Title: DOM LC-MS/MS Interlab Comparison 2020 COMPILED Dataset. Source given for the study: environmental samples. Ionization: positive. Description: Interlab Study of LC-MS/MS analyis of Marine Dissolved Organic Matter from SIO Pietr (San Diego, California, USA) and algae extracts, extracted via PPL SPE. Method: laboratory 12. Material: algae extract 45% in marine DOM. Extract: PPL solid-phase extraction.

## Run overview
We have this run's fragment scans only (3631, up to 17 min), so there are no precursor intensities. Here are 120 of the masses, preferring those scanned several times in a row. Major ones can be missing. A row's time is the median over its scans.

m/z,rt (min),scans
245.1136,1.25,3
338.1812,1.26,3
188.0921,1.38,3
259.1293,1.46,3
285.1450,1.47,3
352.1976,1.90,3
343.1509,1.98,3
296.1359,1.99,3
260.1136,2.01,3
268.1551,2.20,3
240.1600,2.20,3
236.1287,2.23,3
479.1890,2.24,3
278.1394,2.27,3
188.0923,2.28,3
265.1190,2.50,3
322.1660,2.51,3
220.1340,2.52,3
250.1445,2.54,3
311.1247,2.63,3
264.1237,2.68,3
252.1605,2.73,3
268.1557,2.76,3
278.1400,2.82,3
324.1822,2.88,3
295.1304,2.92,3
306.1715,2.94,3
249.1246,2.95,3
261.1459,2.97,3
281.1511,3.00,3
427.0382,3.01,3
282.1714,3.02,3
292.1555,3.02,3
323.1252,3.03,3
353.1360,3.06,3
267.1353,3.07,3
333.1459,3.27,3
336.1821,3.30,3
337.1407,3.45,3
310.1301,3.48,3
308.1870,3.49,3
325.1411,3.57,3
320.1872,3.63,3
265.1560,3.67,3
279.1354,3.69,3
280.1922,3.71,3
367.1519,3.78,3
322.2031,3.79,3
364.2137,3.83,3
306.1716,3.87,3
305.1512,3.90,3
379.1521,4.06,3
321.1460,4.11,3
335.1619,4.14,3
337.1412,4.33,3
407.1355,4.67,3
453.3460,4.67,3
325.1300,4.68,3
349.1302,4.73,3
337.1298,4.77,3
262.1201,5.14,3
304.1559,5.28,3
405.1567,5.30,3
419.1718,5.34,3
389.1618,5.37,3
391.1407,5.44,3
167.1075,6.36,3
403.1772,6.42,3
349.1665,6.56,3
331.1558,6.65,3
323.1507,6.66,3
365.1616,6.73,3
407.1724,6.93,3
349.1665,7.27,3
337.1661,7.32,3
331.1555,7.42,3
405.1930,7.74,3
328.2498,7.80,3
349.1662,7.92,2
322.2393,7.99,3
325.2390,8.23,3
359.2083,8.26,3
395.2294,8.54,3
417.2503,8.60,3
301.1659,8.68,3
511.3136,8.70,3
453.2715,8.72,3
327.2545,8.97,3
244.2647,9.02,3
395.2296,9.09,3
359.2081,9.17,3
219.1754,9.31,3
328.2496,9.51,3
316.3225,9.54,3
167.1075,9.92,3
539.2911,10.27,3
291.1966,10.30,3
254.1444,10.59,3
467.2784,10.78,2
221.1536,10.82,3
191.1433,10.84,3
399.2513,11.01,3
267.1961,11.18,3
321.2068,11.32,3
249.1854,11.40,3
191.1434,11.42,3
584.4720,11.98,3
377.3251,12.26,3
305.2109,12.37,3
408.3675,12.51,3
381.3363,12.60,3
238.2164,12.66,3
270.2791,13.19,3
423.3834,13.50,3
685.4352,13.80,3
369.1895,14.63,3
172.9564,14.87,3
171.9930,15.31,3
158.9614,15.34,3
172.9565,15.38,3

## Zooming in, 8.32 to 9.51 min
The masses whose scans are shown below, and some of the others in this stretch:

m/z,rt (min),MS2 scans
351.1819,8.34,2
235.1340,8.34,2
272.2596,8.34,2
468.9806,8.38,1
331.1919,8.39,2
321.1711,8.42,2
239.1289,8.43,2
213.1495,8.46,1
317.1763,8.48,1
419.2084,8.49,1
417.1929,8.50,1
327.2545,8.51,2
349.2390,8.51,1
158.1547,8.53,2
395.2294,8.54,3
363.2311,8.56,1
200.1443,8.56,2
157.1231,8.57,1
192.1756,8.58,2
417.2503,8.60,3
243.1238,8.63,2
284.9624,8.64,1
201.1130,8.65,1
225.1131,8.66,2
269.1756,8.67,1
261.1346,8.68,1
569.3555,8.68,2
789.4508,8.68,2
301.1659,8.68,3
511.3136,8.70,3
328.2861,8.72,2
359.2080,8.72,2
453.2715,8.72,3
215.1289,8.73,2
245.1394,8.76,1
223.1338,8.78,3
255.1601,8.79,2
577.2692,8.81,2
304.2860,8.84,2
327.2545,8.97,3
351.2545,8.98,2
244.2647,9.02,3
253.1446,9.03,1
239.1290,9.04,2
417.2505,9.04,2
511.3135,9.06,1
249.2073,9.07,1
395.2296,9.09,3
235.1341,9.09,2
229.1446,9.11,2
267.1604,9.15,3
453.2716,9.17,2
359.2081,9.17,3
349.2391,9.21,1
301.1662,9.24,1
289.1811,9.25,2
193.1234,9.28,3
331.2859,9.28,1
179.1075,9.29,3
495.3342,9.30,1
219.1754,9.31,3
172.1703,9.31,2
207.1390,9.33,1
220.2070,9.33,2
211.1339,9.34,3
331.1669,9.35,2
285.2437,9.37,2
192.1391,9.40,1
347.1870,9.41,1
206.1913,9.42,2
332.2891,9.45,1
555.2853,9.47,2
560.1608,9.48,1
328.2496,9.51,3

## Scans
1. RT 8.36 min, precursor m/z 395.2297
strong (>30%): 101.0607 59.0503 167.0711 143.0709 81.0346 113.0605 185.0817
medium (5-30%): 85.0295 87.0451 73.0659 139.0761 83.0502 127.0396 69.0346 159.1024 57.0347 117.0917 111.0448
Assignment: Ion formula probably C18H35O9+. Confidence 0.59.
Fragment ions: 57.0347: C3H5O+; 59.0503: C3H7O+; 69.0346: C4H5O+; 73.0659: C4H9O+; 81.0346: C5H5O+; 83.0502: C5H7O+; 85.0295: C4H5O2+; 87.0451: C4H7O2+; 101.0607: C5H9O2+; 111.0448: C6H7O2+; 113.0605: C6H9O2+; 117.0917: C6H13O2+; 127.0396: C6H7O3+; 139.0761: C8H11O2+; 143.0709: C7H11O3+; 159.1024: C8H15O3+; 167.0711: C9H11O3+; 185.0817: C9H13O4+

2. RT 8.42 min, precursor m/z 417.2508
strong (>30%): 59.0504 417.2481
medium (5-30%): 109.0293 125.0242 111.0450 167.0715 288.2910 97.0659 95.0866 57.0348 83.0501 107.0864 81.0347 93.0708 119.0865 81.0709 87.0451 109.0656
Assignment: Ion formula probably C21H37O8+. Confidence 0.61.
Fragment ions: 57.0348: C3H5O+; 59.0504: C3H7O+; 81.0347: C5H5O+; 81.0709: C6H9+; 83.0501: C5H7O+; 87.0451: C4H7O2+; 93.0708: C7H9+; 95.0866: C7H11+; 97.0659: C6H9O+; 107.0864: C8H11+; 109.0293: C6H5O2+; 109.0656: C7H9O+; 111.0450: C6H7O2+; 119.0865: C9H11+; 125.0242: C6H5O3+; 167.0715: C9H11O3+; 417.2481: C21H37O8+ precursor

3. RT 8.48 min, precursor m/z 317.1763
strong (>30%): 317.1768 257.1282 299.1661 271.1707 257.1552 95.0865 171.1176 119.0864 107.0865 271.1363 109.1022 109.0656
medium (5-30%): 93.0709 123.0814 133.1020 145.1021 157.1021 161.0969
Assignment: Ion formula C19H25O4+; adduct and structure open. A better scan would help confirm this. Confidence 0.96.
Fragment ions: 93.0709: C7H9+; 95.0865: C7H11+; 107.0865: C8H11+; 109.0656: C7H9O+; 109.1022: C8H13+; 119.0864: C9H11+; 145.1021: C11H13+; 157.1021: C12H13+; 161.0969: C11H13O+; 171.1176: C13H15+; 257.1552: C17H21O2+ loss of C2H4O2; 271.1707: C18H23O2+ loss of CH2O2; 299.1661: C19H23O3+ loss of H2O; 317.1768: C19H25O4+ precursor

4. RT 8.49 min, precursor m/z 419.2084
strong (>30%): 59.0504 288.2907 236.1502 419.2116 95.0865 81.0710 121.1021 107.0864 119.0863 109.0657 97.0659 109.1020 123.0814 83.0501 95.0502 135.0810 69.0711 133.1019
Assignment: C23H31O7+; most likely C23H30O7 as [M+H]+. No structure assigned. Confidence 0.82.
Fragment ions: 59.0504: C3H7O+; 69.0711: C5H9+; 81.0710: C6H9+; 83.0501: C5H7O+; 95.0502: C6H7O+; 95.0865: C7H11+; 97.0659: C6H9O+; 107.0864: C8H11+; 109.0657: C7H9O+; 109.1020: C8H13+; 119.0863: C9H11+; 419.2116: C23H31O7+ precursor

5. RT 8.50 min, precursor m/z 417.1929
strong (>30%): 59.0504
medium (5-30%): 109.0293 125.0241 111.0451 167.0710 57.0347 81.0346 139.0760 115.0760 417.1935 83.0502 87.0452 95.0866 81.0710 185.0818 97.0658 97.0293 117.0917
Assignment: Ion formula C23H29O7+; adduct and structure open. Confidence 1.00.
Fragment ions: 57.0347: C3H5O+; 59.0504: C3H7O+; 81.0346: C5H5O+; 81.0710: C6H9+; 83.0502: C5H7O+; 87.0452: C4H7O2+; 95.0866: C7H11+; 97.0293: C5H5O2+; 97.0658: C6H9O+; 109.0293: C6H5O2+; 111.0451: C6H7O2+; 115.0760: C6H11O2+; 117.0917: C6H13O2+; 125.0241: C6H5O3+; 139.0760: C8H11O2+; 167.0710: C9H11O3+; 185.0818: C9H13O4+; 417.1935: C23H29O7+ precursor

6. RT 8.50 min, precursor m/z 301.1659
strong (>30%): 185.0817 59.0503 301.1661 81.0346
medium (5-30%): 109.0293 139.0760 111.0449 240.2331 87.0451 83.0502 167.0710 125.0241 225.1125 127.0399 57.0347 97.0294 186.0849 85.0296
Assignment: C15H25O6+; most likely C15H24O6 as [M+H]+. No structure assigned. Confidence 0.80.
Possible structures for C15H24O6 [M+H]+ (probability): 14% CC1(C)OC2C3OC(C)(C)OC3C3OC(C)(C)OC3C2O1; 4% C=CCOCC1OC2OC(C)(C)OC2C2OC(C)(C)OC12; 82% not listed
Fragment ions: 57.0347: C3H5O+; 59.0503: C3H7O+; 81.0346: C5H5O+; 83.0502: C5H7O+; 85.0296: C4H5O2+; 87.0451: C4H7O2+; 97.0294: C5H5O2+; 109.0293: C6H5O2+; 111.0449: C6H7O2+; 125.0241: C6H5O3+; 127.0399: C6H7O3+; 139.0760: C8H11O2+; 167.0710: C9H11O3+; 185.0817: C9H13O4+; 225.1125: C12H17O4+ loss of C3H8O2; 301.1661: C15H25O6+ precursor

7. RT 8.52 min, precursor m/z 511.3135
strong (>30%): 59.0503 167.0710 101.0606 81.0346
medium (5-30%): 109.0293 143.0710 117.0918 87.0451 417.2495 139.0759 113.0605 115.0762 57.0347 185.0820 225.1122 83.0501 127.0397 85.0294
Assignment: Ion formula probably C24H47O11+. Confidence 0.58.
Fragment ions: 57.0347: C3H5O+; 59.0503: C3H7O+; 81.0346: C5H5O+; 83.0501: C5H7O+; 85.0294: C4H5O2+; 87.0451: C4H7O2+; 101.0606: C5H9O2+; 109.0293: C6H5O2+; 113.0605: C6H9O2+; 115.0762: C6H11O2+; 117.0918: C6H13O2+; 127.0397: C6H7O3+; 139.0759: C8H11O2+; 143.0710: C7H11O3+; 167.0710: C9H11O3+; 185.0820: C9H13O4+; 225.1122: C12H17O4+; 417.2495: C21H37O8+

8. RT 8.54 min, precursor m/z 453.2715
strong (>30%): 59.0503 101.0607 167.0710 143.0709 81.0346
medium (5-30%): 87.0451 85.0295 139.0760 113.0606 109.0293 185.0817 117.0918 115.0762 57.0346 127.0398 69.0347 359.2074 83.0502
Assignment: C21H41O10+; most likely C21H40O10 as [M+H]+. No structure assigned. Confidence 0.77.
Fragment ions: 57.0346: C3H5O+; 59.0503: C3H7O+; 69.0347: C4H5O+; 81.0346: C5H5O+; 83.0502: C5H7O+; 85.0295: C4H5O2+; 87.0451: C4H7O2+; 101.0607: C5H9O2+; 109.0293: C6H5O2+; 113.0606: C6H9O2+; 115.0762: C6H11O2+; 117.0918: C6H13O2+; 127.0398: C6H7O3+; 139.0760: C8H11O2+; 143.0709: C7H11O3+; 167.0710: C9H11O3+; 185.0817: C9H13O4+; 359.2074: C18H31O7+

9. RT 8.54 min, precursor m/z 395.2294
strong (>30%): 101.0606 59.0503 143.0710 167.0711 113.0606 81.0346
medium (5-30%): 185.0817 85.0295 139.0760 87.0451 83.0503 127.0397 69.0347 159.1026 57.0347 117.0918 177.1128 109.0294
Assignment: Ion formula probably C18H35O9+. Confidence 0.59.
Fragment ions: 57.0347: C3H5O+; 59.0503: C3H7O+; 69.0347: C4H5O+; 81.0346: C5H5O+; 83.0503: C5H7O+; 85.0295: C4H5O2+; 87.0451: C4H7O2+; 101.0606: C5H9O2+; 109.0294: C6H5O2+; 113.0606: C6H9O2+; 117.0918: C6H13O2+; 127.0397: C6H7O3+; 139.0760: C8H11O2+; 143.0710: C7H11O3+; 159.1026: C8H15O3+; 167.0711: C9H11O3+; 177.1128: C8H17O4+; 185.0817: C9H13O4+

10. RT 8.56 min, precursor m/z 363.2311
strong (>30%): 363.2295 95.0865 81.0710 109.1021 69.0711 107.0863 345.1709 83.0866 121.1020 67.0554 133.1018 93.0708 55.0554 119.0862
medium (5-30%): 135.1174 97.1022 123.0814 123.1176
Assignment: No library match. Candidate ion formulas, none certain: C18H36O5P+ 0.43; C25H31O2+ 0.26. Fragments with one fitting formula: 135.1174 C10H15+, 123.1176 C9H15+, 119.0862 C9H11+, 109.1021 C8H13+, 107.0863 C8H11+, 97.1022 C7H13+, 95.0865 C7H11+, 93.0708 C7H9+, 83.0866 C6H11+, 81.0710 C6H9+, 69.0711 C5H9+, 67.0554 C5H7+, 55.0554 C4H7+.

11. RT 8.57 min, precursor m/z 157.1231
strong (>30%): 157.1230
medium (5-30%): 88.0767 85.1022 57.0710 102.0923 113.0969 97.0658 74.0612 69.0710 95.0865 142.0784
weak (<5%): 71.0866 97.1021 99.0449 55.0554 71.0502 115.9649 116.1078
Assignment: Ion formula C9H17O2+; adduct and structure open. Confidence 1.00.
Fragment ions: 55.0554: C4H7+; 57.0710: C4H9+; 69.0710: C5H9+ loss of C4H8O2; 71.0502: C4H7O+ loss of C5H10O; 71.0866: C5H11+ loss of C4H6O2; 85.1022: C6H13+ loss of C3H4O2; 95.0865: C7H11+ loss of C2H6O2; 97.0658: C6H9O+ loss of C3H8O; 97.1021: C7H13+ loss of C2H4O2; 99.0449: C5H7O2+ loss of C4H10; 113.0969: C7H13O+ loss of C2H4O; 157.1230: C9H17O2+ precursor

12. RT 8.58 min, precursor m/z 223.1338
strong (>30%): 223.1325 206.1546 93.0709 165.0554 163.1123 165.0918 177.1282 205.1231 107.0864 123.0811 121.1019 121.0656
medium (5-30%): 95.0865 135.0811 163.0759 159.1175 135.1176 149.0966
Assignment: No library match. No confident formula. Mass differences fit H2O to 205.1231, CH2O2 to 177.1282, C2H4O2 to 163.1123, CH2O2 + H2O to 159.1175. Fragments with one fitting formula: 159.1175 C12H15+, 135.1176 C10H15+, 107.0864 C8H11+, 95.0865 C7H11+, 93.0709 C7H9+.

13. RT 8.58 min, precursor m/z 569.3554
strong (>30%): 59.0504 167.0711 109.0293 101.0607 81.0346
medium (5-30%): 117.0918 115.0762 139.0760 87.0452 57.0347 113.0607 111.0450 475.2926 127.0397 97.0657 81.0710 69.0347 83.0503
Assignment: C27H53O12+; most likely C27H52O12 as [M+H]+. No structure assigned. Confidence 0.72.
Fragment ions: 57.0347: C3H5O+; 59.0504: C3H7O+; 69.0347: C4H5O+; 81.0346: C5H5O+; 81.0710: C6H9+; 83.0503: C5H7O+; 87.0452: C4H7O2+; 97.0657: C6H9O+; 101.0607: C5H9O2+; 109.0293: C6H5O2+; 111.0450: C6H7O2+; 113.0607: C6H9O2+; 115.0762: C6H11O2+; 117.0918: C6H13O2+; 127.0397: C6H7O3+; 139.0760: C8H11O2+; 167.0711: C9H11O3+; 475.2926: C24H43O9+

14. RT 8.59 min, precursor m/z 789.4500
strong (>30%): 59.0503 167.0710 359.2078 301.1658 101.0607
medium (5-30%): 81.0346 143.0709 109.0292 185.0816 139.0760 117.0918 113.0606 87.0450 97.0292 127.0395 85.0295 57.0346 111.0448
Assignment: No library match. No confident formula. Fragments with one fitting formula: 113.0606 C6H9O2+, 101.0607 C5H9O2+, 97.0292 C5H5O2+, 87.0450 C4H7O2+, 85.0295 C4H5O2+, 81.0346 C5H5O+, 59.0503 C3H7O+, 57.0346 C3H5O+.

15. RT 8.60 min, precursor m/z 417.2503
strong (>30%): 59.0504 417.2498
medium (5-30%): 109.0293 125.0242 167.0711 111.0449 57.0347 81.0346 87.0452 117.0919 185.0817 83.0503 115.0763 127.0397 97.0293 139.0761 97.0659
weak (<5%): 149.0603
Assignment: Ion formula probably C21H37O8+. Confidence 0.61.
Fragment ions: 57.0347: C3H5O+; 59.0504: C3H7O+; 81.0346: C5H5O+; 83.0503: C5H7O+; 87.0452: C4H7O2+; 97.0293: C5H5O2+; 97.0659: C6H9O+; 109.0293: C6H5O2+; 111.0449: C6H7O2+; 115.0763: C6H11O2+; 117.0919: C6H13O2+; 125.0242: C6H5O3+; 127.0397: C6H7O3+; 139.0761: C8H11O2+; 149.0603: C9H9O2+; 167.0711: C9H11O3+; 185.0817: C9H13O4+; 417.2498: C21H37O8+ precursor

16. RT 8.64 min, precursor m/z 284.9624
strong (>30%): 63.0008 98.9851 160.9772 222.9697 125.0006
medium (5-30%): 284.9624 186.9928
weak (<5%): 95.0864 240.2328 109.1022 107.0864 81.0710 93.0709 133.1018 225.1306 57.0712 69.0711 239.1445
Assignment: C6H13Cl3O4P+; most likely C6H12Cl3O4P as [M+H]+. No structure assigned. Confidence 0.98. Likely class: Organic phosphoric acids and derivatives.
Possible structures for C6H12Cl3O4P [M+H]+ (probability): 36% Tris(2-chloroethyl) phosphate, O=P(OCCCl)(OCCCl)OCCCl; 64% not listed

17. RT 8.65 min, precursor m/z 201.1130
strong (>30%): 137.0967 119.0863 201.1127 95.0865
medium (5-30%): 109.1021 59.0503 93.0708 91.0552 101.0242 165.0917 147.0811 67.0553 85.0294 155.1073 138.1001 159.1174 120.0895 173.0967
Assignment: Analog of Azelaic acid (O=C(O)CCCCCCCC(=O)O); mass difference +12.0000, +C. That gives C10H16O4 ([M+H]+). The formula is firmer than the structure.
Fragment ions: 59.0503: C3H7O+; 67.0553: C5H7+; 85.0294: C4H5O2+; 91.0552: C7H7+; 93.0708: C7H9+; 95.0865: C7H11+; 109.1021: C8H13+ loss of C2H4O4; 119.0863: C9H11+; 137.0967: C9H13O+ loss of CH2O2 + H2O; 147.0811: C10H11O+ loss of 3 H2O; 155.1073: C9H15O2+ loss of CH2O2; 165.0917: C10H13O2+ loss of 2 H2O; 201.1127: C10H17O4+ precursor

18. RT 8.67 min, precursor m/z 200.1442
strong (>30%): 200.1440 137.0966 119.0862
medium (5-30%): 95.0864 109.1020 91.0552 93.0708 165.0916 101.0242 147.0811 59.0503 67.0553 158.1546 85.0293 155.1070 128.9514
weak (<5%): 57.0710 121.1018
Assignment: Ion formula probably C14H18N+. Confidence 0.63.
Fragment ions: 57.0710: C4H9+; 67.0553: C5H7+; 91.0552: C7H7+; 93.0708: C7H9+; 95.0864: C7H11+; 109.1020: C8H13+ loss of C6H5N; 119.0862: C9H11+ loss of C5H7N; 200.1440: C14H18N+ precursor

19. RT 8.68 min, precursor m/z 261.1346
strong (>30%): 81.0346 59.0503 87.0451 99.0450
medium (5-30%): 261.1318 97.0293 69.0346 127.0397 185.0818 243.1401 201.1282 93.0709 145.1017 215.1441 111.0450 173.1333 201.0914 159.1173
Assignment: Ion formula probably C12H21O6+. Confidence 0.82.
Possible structures for C12H20O6 [M+H]+ (probability): 10% Diacetone-galactose, CC1(C)OC2OC(CO)C3OC(C)(C)OC3C2O1; 7% CC1(C)OCC(C2OC3OC(C)(C)OC3C2O)O1; 7% CC1(C)OCC2OC3(CO)OC(C)(C)OC3C2O1; 76% not listed
Fragment ions: 59.0503: C3H7O+; 69.0346: C4H5O+; 81.0346: C5H5O+; 87.0451: C4H7O2+; 93.0709: C7H9+; 97.0293: C5H5O2+; 99.0450: C5H7O2+; 111.0450: C6H7O2+; 127.0397: C6H7O3+; 145.1017: C11H13+; 185.0818: C9H13O4+ loss of C3H8O2; 261.1318: C12H21O6+ precursor

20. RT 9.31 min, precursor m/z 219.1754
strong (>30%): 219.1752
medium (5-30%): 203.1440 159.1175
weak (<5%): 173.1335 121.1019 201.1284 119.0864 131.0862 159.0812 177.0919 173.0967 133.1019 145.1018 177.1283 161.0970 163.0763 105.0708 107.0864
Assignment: Ion formula C15H23O+; adduct and structure open. Confidence 1.00.
Fragment ions: 105.0708: C8H9+; 107.0864: C8H11+; 119.0864: C9H11+; 131.0862: C10H11+ loss of C5H12O; 145.1018: C11H13+ loss of C4H10O; 159.1175: C12H15+ loss of C3H8O; 161.0970: C11H13O+ loss of C4H10; 173.1335: C13H17+ loss of C2H6O; 177.1283: C12H17O+ loss of C3H6; 203.1440: C14H19O+ loss of CH4; 219.1752: C15H23O+ precursor

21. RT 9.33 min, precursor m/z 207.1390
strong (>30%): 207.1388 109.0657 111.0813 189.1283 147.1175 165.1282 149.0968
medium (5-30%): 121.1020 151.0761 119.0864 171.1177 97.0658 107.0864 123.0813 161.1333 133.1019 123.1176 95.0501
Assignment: Ion formula C13H19O2+; adduct and structure open. Confidence 1.00.
Fragment ions: 95.0501: C6H7O+; 97.0658: C6H9O+; 107.0864: C8H11+; 109.0657: C7H9O+ loss of C6H10O; 111.0813: C7H11O+ loss of C6H8O; 119.0864: C9H11+ loss of C4H8O2; 123.1176: C9H15+ loss of C4H4O2; 147.1175: C11H15+ loss of C2H4O2; 149.0968: C10H13O+ loss of C3H6O; 151.0761: C9H11O2+ loss of C4H8; 161.1333: C12H17+ loss of CH2O2; 165.1282: C11H17O+ loss of C2H2O; 171.1177: C13H15+ loss of 2 H2O; 189.1283: C13H17O+ loss of H2O; 207.1388: C13H19O2+ precursor

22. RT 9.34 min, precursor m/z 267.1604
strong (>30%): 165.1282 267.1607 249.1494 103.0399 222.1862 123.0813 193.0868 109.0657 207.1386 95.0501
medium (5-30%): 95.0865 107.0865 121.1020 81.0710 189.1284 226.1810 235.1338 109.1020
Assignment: Ion formula C15H23O4+; adduct and structure open. Confidence 1.00.
Fragment ions: 81.0710: C6H9+; 95.0501: C6H7O+; 95.0865: C7H11+; 103.0399: C4H7O3+; 107.0865: C8H11+; 109.0657: C7H9O+; 109.1020: C8H13+; 165.1282: C11H17O+; 189.1284: C13H17O+ loss of C2H6O3; 193.0868: C11H13O3+ loss of C4H10O; 207.1386: C13H19O2+ loss of C2H4O2; 235.1338: C14H19O3+ loss of CH4O; 249.1494: C15H21O3+ loss of H2O; 267.1607: C15H23O4+ precursor

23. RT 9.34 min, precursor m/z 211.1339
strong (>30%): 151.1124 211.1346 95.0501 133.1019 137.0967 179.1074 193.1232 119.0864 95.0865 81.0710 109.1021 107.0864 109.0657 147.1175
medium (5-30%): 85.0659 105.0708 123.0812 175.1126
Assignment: C12H19O3+; most likely C12H18O3 as [M+H]+. No structure assigned. Confidence 0.73.
Fragment ions: 81.0710: C6H9+; 85.0659: C5H9O+; 95.0501: C6H7O+; 95.0865: C7H11+; 105.0708: C8H9+; 107.0864: C8H11+; 109.0657: C7H9O+; 109.1021: C8H13+; 119.0864: C9H11+ loss of C3H8O3; 137.0967: C9H13O+ loss of C3H6O2; 147.1175: C11H15+ loss of CH2O2 + H2O; 151.1124: C10H15O+ loss of C2H4O2; 175.1126: C12H15O+ loss of 2 H2O; 179.1074: C11H15O2+ loss of CH4O; 193.1232: C12H17O2+ loss of H2O; 211.1346: C12H19O3+ precursor

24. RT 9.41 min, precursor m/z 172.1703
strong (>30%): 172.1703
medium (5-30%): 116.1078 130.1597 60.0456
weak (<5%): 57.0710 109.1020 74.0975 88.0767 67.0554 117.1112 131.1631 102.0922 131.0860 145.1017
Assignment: Ion formula C10H22NO+; adduct and structure open. Confidence 1.00.
Fragment ions: 57.0710: C4H9+; 60.0456: C2H6NO+; 67.0554: C5H7+; 74.0975: C4H12N+ loss of C6H10O; 88.0767: C4H10NO+ loss of C6H12; 109.1020: C8H13+; 116.1078: C6H14NO+ loss of C4H8; 130.1597: C8H20N+ loss of C2H2O; 172.1703: C10H22NO+ precursor

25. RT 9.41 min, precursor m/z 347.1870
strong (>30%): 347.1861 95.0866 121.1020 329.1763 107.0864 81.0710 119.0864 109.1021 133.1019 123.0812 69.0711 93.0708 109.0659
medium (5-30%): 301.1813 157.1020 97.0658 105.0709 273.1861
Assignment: Ion formula C20H27O5+; adduct and structure open. Confidence 1.00.
Fragment ions: 69.0711: C5H9+; 81.0710: C6H9+; 93.0708: C7H9+; 95.0866: C7H11+; 97.0658: C6H9O+; 105.0709: C8H9+; 107.0864: C8H11+; 109.0659: C7H9O+; 109.1021: C8H13+; 119.0864: C9H11+; 157.1020: C12H13+; 273.1861: C18H25O2+ loss of C2H2O3; 301.1813: C19H25O3+ loss of CH2O2; 329.1763: C20H25O4+ loss of H2O; 347.1861: C20H27O5+ precursor

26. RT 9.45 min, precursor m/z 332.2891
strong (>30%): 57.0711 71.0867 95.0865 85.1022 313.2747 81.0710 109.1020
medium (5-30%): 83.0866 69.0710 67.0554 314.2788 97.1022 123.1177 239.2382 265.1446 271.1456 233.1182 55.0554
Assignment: C19H39O4+; most likely C19H38O4 as [M+H]+. No structure assigned. What was isolated is the M+1 isotope of that ion. Confidence 0.78.

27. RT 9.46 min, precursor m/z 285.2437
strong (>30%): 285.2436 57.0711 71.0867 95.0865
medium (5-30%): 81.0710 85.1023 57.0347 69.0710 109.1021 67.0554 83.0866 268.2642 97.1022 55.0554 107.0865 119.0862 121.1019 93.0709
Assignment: Ion formula C17H33O3+; adduct and structure open. Confidence 1.00.
Fragment ions: 55.0554: C4H7+; 57.0347: C3H5O+; 57.0711: C4H9+; 67.0554: C5H7+; 69.0710: C5H9+; 71.0867: C5H11+; 81.0710: C6H9+; 83.0866: C6H11+; 85.1023: C6H13+; 93.0709: C7H9+; 95.0865: C7H11+; 97.1022: C7H13+; 107.0865: C8H11+; 109.1021: C8H13+; 119.0862: C9H11+; 285.2436: C17H33O3+ precursor

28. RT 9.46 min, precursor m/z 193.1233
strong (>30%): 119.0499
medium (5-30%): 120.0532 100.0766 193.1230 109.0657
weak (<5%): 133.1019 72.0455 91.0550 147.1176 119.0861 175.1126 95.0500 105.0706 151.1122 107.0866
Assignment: Ion formula C12H17O2+; adduct and structure open. Confidence 1.00.
Fragment ions: 91.0550: C7H7+; 109.0657: C7H9O+ loss of C5H8O; 119.0499: C8H7O+ loss of C4H10O; 193.1230: C12H17O2+ precursor

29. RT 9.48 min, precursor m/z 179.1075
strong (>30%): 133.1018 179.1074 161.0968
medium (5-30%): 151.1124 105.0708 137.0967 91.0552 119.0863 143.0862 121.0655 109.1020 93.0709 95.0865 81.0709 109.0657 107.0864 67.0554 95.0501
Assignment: Ion formula C11H15O2+; adduct and structure open. Confidence 1.00.
Fragment ions: 67.0554: C5H7+; 81.0709: C6H9+ loss of C5H6O2; 91.0552: C7H7+ loss of C4H8O2; 93.0709: C7H9+ loss of C4H6O2; 95.0501: C6H7O+ loss of C5H8O; 95.0865: C7H11+ loss of C4H4O2; 105.0708: C8H9+ loss of C3H6O2; 107.0864: C8H11+ loss of C3H4O2; 109.0657: C7H9O+ loss of C4H6O; 109.1020: C8H13+ loss of C3H2O2; 119.0863: C9H11+ loss of C2H4O2; 121.0655: C8H9O+ loss of C3H6O; 137.0967: C9H13O+ loss of C2H2O; 143.0862: C11H11+ loss of 2 H2O; 151.1124: C10H15O+ loss of CO; 161.0968: C11H13O+ loss of H2O; 179.1074: C11H15O2+ precursor

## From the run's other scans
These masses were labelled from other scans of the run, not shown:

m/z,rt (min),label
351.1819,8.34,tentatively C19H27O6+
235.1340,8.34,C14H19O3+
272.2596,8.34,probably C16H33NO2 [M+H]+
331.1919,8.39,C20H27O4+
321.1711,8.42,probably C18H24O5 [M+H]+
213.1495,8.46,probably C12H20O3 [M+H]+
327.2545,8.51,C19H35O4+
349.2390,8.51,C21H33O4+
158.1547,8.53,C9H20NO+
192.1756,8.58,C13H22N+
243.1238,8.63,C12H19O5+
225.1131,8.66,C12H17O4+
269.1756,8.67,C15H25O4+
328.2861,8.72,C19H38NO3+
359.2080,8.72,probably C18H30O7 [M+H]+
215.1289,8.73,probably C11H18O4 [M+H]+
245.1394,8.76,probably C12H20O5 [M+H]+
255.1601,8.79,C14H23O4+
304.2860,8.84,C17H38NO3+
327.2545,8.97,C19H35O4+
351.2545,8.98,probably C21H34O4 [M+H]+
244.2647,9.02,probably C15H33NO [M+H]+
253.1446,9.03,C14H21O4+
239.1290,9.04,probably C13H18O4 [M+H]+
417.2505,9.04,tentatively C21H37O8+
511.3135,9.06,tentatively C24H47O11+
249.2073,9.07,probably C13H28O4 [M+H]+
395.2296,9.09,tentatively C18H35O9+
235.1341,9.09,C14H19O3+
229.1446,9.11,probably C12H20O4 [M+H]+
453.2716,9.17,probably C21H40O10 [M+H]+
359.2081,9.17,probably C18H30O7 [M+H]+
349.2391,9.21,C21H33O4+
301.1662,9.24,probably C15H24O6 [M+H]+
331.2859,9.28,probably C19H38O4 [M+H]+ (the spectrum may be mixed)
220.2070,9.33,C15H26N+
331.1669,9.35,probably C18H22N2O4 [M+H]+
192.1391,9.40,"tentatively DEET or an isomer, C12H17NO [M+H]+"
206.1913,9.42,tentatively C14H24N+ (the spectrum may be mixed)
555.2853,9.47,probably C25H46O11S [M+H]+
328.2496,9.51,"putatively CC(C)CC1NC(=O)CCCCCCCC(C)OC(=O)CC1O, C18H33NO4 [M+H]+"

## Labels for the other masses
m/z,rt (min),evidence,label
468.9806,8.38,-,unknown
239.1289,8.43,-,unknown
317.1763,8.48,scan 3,probably C19H25O4+
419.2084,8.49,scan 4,probably C23H30O7 [M+H]+
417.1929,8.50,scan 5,C23H29O7+
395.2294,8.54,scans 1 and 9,tentatively C18H35O9+
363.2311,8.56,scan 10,unknown
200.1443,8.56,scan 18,tentatively C14H18N+
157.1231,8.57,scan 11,C9H17O2+
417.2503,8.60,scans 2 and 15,tentatively C21H37O8+
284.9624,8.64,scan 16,probably C6H12Cl3O4P [M+H]+
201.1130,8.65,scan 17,probably C10H16O4 [M+H]+
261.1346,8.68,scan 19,tentatively C12H21O6+
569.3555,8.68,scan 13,probably C27H52O12 [M+H]+
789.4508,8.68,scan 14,unknown
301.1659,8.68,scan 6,probably C15H24O6 [M+H]+
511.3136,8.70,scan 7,tentatively C24H47O11+
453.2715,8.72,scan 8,probably C21H40O10 [M+H]+
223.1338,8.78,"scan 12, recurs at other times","unknown (perhaps background, or a peak's tail)"
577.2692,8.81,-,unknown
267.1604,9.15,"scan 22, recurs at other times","C15H23O4+ (perhaps background, or a peak's tail)"
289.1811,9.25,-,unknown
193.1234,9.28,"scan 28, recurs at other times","C12H17O2+ (perhaps background, or a peak's tail)"
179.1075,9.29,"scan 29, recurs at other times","C11H15O2+ (perhaps background, or a peak's tail)"
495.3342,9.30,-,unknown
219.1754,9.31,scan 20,C15H23O+
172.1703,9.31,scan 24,C10H22NO+
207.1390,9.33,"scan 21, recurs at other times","C13H19O2+ (perhaps background, or a peak's tail)"
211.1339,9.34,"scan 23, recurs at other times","probably C12H18O3 [M+H]+ (perhaps background, or a peak's tail)"
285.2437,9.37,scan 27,C17H33O3+
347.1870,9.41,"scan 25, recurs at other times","C20H27O5+ (perhaps background, or a peak's tail)"
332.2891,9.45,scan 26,perhaps an isotope peak of C19H39O4+
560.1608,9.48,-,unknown